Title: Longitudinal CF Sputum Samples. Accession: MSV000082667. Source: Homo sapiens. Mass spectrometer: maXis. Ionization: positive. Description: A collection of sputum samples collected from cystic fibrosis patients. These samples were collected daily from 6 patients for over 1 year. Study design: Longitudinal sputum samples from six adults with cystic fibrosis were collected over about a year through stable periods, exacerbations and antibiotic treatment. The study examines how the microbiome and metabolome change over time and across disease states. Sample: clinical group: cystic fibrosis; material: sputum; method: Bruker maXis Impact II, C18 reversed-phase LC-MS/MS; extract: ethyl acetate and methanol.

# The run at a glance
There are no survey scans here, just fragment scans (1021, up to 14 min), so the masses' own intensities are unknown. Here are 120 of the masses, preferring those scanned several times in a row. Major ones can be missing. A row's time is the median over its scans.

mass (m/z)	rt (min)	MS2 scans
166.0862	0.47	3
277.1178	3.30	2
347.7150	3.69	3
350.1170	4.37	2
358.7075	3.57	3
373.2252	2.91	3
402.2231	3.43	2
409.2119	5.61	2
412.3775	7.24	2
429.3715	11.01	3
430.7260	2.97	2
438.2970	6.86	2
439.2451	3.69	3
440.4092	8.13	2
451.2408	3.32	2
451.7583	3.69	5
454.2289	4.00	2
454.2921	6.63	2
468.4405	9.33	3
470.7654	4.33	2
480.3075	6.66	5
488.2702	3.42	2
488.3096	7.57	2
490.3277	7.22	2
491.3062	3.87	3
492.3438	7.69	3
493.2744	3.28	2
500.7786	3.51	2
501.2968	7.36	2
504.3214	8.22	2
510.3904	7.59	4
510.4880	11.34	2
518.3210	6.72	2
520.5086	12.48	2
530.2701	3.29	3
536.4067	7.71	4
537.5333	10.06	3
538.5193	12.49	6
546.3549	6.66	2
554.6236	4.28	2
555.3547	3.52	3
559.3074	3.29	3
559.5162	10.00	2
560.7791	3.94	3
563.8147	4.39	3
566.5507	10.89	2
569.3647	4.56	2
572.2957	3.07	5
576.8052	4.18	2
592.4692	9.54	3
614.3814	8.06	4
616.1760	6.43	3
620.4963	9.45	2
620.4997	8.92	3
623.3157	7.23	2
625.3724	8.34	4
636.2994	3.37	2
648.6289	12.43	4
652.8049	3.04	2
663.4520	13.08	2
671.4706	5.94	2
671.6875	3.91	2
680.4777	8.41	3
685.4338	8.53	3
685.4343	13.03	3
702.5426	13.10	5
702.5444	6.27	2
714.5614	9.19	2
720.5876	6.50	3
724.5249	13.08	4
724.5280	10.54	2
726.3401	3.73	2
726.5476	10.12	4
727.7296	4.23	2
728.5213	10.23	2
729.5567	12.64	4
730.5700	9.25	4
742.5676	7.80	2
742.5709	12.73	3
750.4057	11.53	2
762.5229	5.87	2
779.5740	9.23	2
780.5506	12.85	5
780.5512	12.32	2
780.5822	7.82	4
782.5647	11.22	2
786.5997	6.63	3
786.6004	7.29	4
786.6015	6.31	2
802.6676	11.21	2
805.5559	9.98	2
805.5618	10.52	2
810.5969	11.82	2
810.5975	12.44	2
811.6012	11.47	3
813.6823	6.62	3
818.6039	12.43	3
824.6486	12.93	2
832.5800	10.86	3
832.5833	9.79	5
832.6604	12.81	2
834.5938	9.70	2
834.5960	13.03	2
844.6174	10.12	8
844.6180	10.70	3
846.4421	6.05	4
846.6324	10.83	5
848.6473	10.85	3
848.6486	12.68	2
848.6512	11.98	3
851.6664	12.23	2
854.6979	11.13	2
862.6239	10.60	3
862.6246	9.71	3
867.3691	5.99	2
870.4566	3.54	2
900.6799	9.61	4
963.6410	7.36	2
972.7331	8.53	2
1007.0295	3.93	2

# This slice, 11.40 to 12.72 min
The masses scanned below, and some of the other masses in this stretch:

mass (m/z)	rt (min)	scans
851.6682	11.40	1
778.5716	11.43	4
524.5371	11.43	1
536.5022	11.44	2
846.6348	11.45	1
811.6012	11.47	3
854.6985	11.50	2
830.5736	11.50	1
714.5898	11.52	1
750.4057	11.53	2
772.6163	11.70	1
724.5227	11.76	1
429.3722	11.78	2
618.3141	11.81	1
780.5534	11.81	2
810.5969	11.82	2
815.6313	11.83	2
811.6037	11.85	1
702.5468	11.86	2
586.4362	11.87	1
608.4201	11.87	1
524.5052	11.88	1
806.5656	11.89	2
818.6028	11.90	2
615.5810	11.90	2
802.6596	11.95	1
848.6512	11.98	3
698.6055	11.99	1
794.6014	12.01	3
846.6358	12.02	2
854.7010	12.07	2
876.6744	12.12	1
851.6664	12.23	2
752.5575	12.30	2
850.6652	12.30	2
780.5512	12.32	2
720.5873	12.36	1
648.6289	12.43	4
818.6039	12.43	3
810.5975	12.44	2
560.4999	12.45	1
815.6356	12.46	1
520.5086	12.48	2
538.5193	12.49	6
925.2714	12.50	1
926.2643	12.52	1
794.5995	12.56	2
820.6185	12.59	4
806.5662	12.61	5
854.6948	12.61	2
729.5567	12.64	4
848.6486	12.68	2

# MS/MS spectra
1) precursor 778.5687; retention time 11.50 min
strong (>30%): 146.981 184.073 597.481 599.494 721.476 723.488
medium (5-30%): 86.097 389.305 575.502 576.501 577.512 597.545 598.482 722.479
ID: Best ion formula, uncertain: C45H81NO7P+. This scan alone may not settle the call. Estimated probability 0.69.
Peaks: 86.097 C5H12N+; 389.305 C25H41O3+; 575.502 C37H67O4+

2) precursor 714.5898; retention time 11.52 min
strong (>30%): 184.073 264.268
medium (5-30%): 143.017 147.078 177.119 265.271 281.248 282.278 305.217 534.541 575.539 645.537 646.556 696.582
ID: Level 3: HexCer 18:1;O2/17:0 | C41H79NO8 | [M+H]+. Double-bond positions are not determined.
Peaks: 264.268 C18H34N+; 281.248 C18H33O2+; 282.278 C18H36NO+; 575.539 C38H71O3+

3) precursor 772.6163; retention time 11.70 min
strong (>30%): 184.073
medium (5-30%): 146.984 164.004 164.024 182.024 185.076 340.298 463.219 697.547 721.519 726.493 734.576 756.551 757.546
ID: Likely the lipid PC O-36:2 (C44H86NO7P, [M+H]+). Estimated probability 0.76.
Peaks: 146.984 C4H4O4P+; 340.298 C24H38N+

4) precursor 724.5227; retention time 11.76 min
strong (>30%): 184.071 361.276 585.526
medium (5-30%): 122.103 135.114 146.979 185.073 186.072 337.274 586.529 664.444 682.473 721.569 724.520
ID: Composition C41H75NO7P+; not identified further. This scan alone may not settle the call.

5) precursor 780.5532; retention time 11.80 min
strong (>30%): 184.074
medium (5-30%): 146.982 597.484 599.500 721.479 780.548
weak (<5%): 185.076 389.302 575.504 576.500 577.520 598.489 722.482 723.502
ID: Best ion formula, uncertain: C42H80NNaO8P+. Estimated probability 0.62. Likely class: Glycerophospholipids.
Peaks: 146.982 C2H5NaO4P+; 721.479 C39H71NaO8P+; 780.548 C42H80NNaO8P+ (precursor)

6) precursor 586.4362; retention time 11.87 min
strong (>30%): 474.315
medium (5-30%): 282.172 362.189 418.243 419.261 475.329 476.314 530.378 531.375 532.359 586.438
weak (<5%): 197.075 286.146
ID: Likely formula C36H60NO3P ([M+H]+, ion C36H61NO3P+). Estimated probability 0.77. Likely class: Benzene and substituted derivatives. This scan alone may not settle the call.
Peaks: 362.189 C20H29NO3P+; 474.315 C28H45NO3P+; 586.438 C36H61NO3P+ (precursor)
Candidates for C36H60NO3P [M+H]+, with the chance of each: CCCCN(CCCC)P(=O)(Oc1ccc(C(C)(C)C)cc1C(C)(C)C)Oc1ccc(C(C)(C)C)cc1C(C)(C)C (in silico), p=0.09; CC(C)(C)c1cc(C(C)(C)C)c(OP(N)(=O)Oc2c(C(C)(C)C)cc(C(C)(C)C)cc2C(C)(C)C)c(C(C)(C)C)c1 (in silico), p=0.03; none of these, p=0.88

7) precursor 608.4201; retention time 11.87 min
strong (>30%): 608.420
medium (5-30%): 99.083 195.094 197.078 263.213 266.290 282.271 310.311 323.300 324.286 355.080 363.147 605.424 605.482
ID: Comes out with scan 6, and the two masses fit one molecule, C36H60NO3P, as [M+H]+ there and [M+Na]+ here. So this ion is probably C36H60NNaO3P+.

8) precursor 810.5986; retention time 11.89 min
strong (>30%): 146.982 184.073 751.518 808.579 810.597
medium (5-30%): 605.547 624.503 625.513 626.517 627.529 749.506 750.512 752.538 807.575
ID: Composition C46H85NO8P+; not identified further. This scan alone may not settle the call.

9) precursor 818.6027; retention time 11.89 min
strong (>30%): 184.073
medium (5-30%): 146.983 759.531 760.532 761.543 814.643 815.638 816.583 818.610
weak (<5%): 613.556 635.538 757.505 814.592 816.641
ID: Likely the lipid PC O-40:7 (C48H84NO7P, [M+H]+). Estimated probability 0.75.
Peaks: 613.556 C41H73O3+; 759.531 C45H76O7P+; 761.543 C45H78O7P+; 818.610 C48H85NO7P+ (precursor)

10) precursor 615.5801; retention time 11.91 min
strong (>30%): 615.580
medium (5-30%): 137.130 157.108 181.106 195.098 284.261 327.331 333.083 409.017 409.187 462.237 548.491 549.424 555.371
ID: Composition C38H76N2NaO2+; not identified further. Another ion of the same compound would help confirm this.

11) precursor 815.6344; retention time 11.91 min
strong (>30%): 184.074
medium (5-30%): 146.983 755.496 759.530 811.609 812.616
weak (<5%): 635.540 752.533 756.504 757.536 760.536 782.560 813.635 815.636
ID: Likely the lipid PC 38:2 (C46H88NO8P, [M+H]+). The selected precursor is its M+1 isotope peak. Estimated probability 0.88.

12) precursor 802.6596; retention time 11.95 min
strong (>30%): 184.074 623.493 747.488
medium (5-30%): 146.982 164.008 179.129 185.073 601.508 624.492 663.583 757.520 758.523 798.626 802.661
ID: Tentatively the lipid PC O-38:2 (C46H90NO7P, [M+H]+). The selected precursor is its M+2 isotope peak. Estimated probability 0.65.

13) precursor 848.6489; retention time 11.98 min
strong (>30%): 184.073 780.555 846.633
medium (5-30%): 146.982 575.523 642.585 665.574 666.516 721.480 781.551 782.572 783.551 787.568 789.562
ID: Tentatively the lipid PC O-42:6 (C50H90NO7P, [M+H]+).

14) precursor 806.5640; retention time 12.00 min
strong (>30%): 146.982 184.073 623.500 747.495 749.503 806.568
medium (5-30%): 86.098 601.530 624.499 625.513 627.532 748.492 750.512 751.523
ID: Best ion formula, uncertain: C46H81NO8P+. Estimated probability 0.63. Likely class: Glycerophospholipids.
Peaks: 625.513 C34H74O7P+; 627.532 C41H71O4+; 747.495 C43H72O8P+; 748.492 C42H71NO8P+; 751.523 C43H76O8P+; 806.568 C46H81NO8P+ (precursor)

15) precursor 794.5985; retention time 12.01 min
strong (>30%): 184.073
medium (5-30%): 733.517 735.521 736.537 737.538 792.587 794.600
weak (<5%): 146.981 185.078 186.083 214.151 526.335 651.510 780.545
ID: Tentatively the lipid PC O-38:5 (C46H84NO7P, [M+H]+). This scan alone may not settle the call. Estimated probability 0.69.

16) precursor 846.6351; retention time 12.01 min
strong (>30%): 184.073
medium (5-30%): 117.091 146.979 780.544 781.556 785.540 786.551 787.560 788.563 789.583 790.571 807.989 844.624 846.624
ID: Best ion formula, uncertain: C50H89NO7P+. Estimated probability 0.64. Likely class: Glycerophospholipids.
Peaks: 117.091 C6H13O2+; 786.551 C47H79O7P+•; 787.560 C47H80O7P+; 790.571 C46H81NO7P+

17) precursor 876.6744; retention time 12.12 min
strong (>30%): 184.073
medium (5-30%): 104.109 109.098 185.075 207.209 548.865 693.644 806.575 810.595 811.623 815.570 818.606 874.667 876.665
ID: Best ion formula, uncertain: C50H96NNaO7P+. This scan alone may not settle the call. Estimated probability 0.70.
Peaks: 818.606 C46H86NNaO7P+

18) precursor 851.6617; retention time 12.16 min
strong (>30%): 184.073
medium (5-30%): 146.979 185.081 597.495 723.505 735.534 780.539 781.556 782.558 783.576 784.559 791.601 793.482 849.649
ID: Likely the lipid SM 44:5;O3 (C49H91N2O7P, [M+H]+). Estimated probability 0.75.
Peaks: 185.081 C9H13O4+; 723.505 C40H72N2O7P+; 735.534 C43H76O7P+; 791.601 C46H84N2O6P+

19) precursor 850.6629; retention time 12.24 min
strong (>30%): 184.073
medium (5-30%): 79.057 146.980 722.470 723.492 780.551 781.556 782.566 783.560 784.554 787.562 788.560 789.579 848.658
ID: Best ion formula, uncertain: C50H93NO7P+. Estimated probability 0.58.

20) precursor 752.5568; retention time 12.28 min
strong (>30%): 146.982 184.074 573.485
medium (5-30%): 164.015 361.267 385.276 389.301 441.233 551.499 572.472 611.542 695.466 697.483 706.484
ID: Best ion formula, uncertain: C43H79NO7P+.

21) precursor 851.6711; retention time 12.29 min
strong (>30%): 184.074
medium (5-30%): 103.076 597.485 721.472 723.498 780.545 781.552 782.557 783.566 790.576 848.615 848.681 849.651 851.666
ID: Best ion formula, uncertain: C50H93NO7P+. The selected precursor is its M+1 isotope peak.

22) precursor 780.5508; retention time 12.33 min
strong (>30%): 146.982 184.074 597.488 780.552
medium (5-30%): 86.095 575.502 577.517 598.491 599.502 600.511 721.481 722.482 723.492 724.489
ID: Best ion formula, uncertain: C42H80NNaO8P+. Estimated probability 0.62. Likely class: Glycerophospholipids.
Peaks: 146.982 C2H5NaO4P+; 722.482 C39H72NaO8P+•; 723.492 C39H73NaO8P+; 724.489 C38H72NNaO8P+; 780.552 C42H80NNaO8P+ (precursor)

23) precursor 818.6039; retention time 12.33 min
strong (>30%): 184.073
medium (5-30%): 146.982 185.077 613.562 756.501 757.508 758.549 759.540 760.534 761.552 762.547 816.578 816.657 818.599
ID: Likely the lipid PC O-40:7 (C48H84NO7P, [M+H]+). Estimated probability 0.80.
Peaks: 758.549 C45H77NO6P+; 818.599 C48H85NO7P+ (precursor)

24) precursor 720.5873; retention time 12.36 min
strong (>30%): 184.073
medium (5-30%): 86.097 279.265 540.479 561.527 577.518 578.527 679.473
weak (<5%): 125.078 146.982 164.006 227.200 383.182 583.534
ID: Likely formula C40H82NO7P ([M+H]+, ion C40H83NO7P+). Estimated probability 0.88. Likely class: Glycerophospholipids.
Peaks: 86.097 C5H12N+; 577.518 C37H69O4+; 578.527 C33H73NO4P+

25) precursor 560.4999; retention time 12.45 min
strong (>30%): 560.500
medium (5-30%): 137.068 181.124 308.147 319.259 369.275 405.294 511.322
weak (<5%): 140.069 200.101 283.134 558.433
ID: Composition C34H67NNaO3+; not identified further. Another ion of the same compound would help confirm this.

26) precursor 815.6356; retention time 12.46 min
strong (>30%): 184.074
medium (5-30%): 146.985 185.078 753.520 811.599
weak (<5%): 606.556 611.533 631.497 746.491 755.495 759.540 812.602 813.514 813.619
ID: Tentatively the lipid PC 38:2 (C46H88NO8P, [M+H]+). The selected precursor is its M+1 isotope peak. Estimated probability 0.69.

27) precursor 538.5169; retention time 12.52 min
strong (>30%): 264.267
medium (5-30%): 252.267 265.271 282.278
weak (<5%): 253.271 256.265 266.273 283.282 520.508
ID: [M+H]+ of Cer 18:1;O2/16:0, C34H67NO3 (rule-based lipid annotation). Double-bond positions are not determined.
Peaks: 252.267 C17H34N+; 264.267 C18H34N+; 282.278 C18H36NO+

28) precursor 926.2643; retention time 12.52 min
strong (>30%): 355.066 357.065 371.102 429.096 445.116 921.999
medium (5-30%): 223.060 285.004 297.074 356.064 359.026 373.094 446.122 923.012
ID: Likely siloxane background ion. This scan alone may not settle the call. Estimated probability 0.93.

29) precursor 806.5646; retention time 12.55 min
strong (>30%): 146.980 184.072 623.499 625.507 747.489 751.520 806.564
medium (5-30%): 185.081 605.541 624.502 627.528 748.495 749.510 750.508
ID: Tentatively the lipid PC 38:6 (C46H80NO8P, [M+H]+). Estimated probability 0.59.
Peaks: 185.081 C9H13O4+; 749.510 C43H74O8P+; 750.508 C42H73NO8P+; 806.564 C46H81NO8P+ (precursor)

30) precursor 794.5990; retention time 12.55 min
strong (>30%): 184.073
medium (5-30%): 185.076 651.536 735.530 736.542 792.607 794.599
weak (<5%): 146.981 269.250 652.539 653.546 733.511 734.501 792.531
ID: Tentatively the lipid PC O-38:5 (C46H84NO7P, [M+H]+). This scan alone may not settle the call. Estimated probability 0.66.
Peaks: 651.536 C43H71O4+; 735.530 C43H76O7P+; 794.599 C46H85NO7P+ (precursor)

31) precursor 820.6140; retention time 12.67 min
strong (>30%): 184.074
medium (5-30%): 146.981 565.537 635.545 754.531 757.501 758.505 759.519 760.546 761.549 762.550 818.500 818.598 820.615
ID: Best ion formula, uncertain: C48H87NO7P+. This scan alone may not settle the call.

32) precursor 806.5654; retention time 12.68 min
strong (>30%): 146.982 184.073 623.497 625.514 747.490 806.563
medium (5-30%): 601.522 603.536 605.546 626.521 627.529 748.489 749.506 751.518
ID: Likely formula C46H80NO8P ([M+H]+, ion C46H81NO8P+). Estimated probability 0.89. Likely class: Glycerophospholipids.
Peaks: 747.490 C43H72O8P+; 748.489 C42H71NO8P+; 749.506 C43H74O8P+; 806.563 C46H81NO8P+ (precursor)

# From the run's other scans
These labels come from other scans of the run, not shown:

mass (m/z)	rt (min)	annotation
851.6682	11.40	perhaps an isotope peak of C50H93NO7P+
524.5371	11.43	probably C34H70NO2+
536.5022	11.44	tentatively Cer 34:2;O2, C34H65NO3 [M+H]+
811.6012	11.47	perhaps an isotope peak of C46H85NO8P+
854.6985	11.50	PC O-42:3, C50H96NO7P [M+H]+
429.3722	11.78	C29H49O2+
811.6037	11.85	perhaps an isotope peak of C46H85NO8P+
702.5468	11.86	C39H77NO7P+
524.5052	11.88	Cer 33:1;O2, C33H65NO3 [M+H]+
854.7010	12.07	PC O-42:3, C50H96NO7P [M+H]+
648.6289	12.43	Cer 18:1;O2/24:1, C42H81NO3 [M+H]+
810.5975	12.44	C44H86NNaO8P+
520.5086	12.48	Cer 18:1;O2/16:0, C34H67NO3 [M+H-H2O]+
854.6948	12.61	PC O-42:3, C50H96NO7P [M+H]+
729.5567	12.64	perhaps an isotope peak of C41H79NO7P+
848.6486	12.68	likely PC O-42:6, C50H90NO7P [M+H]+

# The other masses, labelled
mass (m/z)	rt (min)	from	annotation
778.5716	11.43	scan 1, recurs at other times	tentatively C45H81NO7P+ (perhaps background, or a peak's tail)
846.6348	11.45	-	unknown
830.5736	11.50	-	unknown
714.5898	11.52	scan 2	HexCer 18:1;O2/17:0, C41H79NO8 [M+H]+
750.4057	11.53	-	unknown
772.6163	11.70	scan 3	likely PC O-36:2, C44H86NO7P [M+H]+
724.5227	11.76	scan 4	probably C41H75NO7P+
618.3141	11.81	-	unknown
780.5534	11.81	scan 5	tentatively C42H80NNaO8P+
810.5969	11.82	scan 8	probably C46H85NO8P+
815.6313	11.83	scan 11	perhaps an isotope peak of C46H89NO8P+
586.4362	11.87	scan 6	probably C36H60NO3P [M+H]+
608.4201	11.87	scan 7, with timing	probably [M+Na]+ of the molecule that gives 586.4362 (C36H60NO3P)
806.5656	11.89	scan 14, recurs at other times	tentatively C46H81NO8P+ (perhaps background, or a peak's tail)
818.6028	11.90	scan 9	likely PC O-40:7, C48H84NO7P [M+H]+
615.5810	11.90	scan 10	probably C38H76N2NaO2+
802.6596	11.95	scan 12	perhaps an isotope peak of C46H91NO7P+
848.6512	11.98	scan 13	tentatively PC O-42:6, C50H90NO7P [M+H]+
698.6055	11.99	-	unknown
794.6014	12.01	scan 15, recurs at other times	tentatively PC O-38:5, C46H84NO7P [M+H]+ (perhaps background, or a peak's tail)
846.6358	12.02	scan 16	tentatively C50H89NO7P+
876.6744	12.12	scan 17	tentatively C50H96NNaO7P+
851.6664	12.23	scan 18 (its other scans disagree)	likely SM 44:5;O3, C49H91N2O7P [M+H]+
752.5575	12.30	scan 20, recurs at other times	tentatively C43H79NO7P+ (perhaps background, or a peak's tail)
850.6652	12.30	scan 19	tentatively C50H93NO7P+
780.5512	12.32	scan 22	tentatively C42H80NNaO8P+
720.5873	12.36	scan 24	probably C40H82NO7P [M+H]+
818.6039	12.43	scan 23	likely PC O-40:7, C48H84NO7P [M+H]+
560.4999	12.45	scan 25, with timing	probably [M+Na]+ of the molecule that gives 538.5193 (Cer 18:1;O2/16:0)
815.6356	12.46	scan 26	perhaps an isotope peak of C46H89NO8P+
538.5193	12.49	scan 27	Cer 18:1;O2/16:0, C34H67NO3 [M+H]+
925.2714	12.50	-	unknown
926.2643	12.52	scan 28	probably a siloxane background ion
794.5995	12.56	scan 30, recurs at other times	tentatively PC O-38:5, C46H84NO7P [M+H]+ (perhaps background, or a peak's tail)
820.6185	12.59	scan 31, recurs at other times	tentatively C48H87NO7P+ (perhaps background, or a peak's tail)
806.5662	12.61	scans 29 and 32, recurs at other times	tentatively PC 38:6, C46H80NO8P [M+H]+ (perhaps background, or a peak's tail)

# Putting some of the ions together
- At 11.87 min, 2 masses probably come from one molecule, C36H60NO3P: 586.4362 [M+H]+ and 608.4201 [M+Na]+.
- At 12.49 min, 2 masses probably come from one molecule, Cer 18:1;O2/16:0 (C34H67NO3): 538.5193 [M+H]+ and 560.4999 [M+Na]+.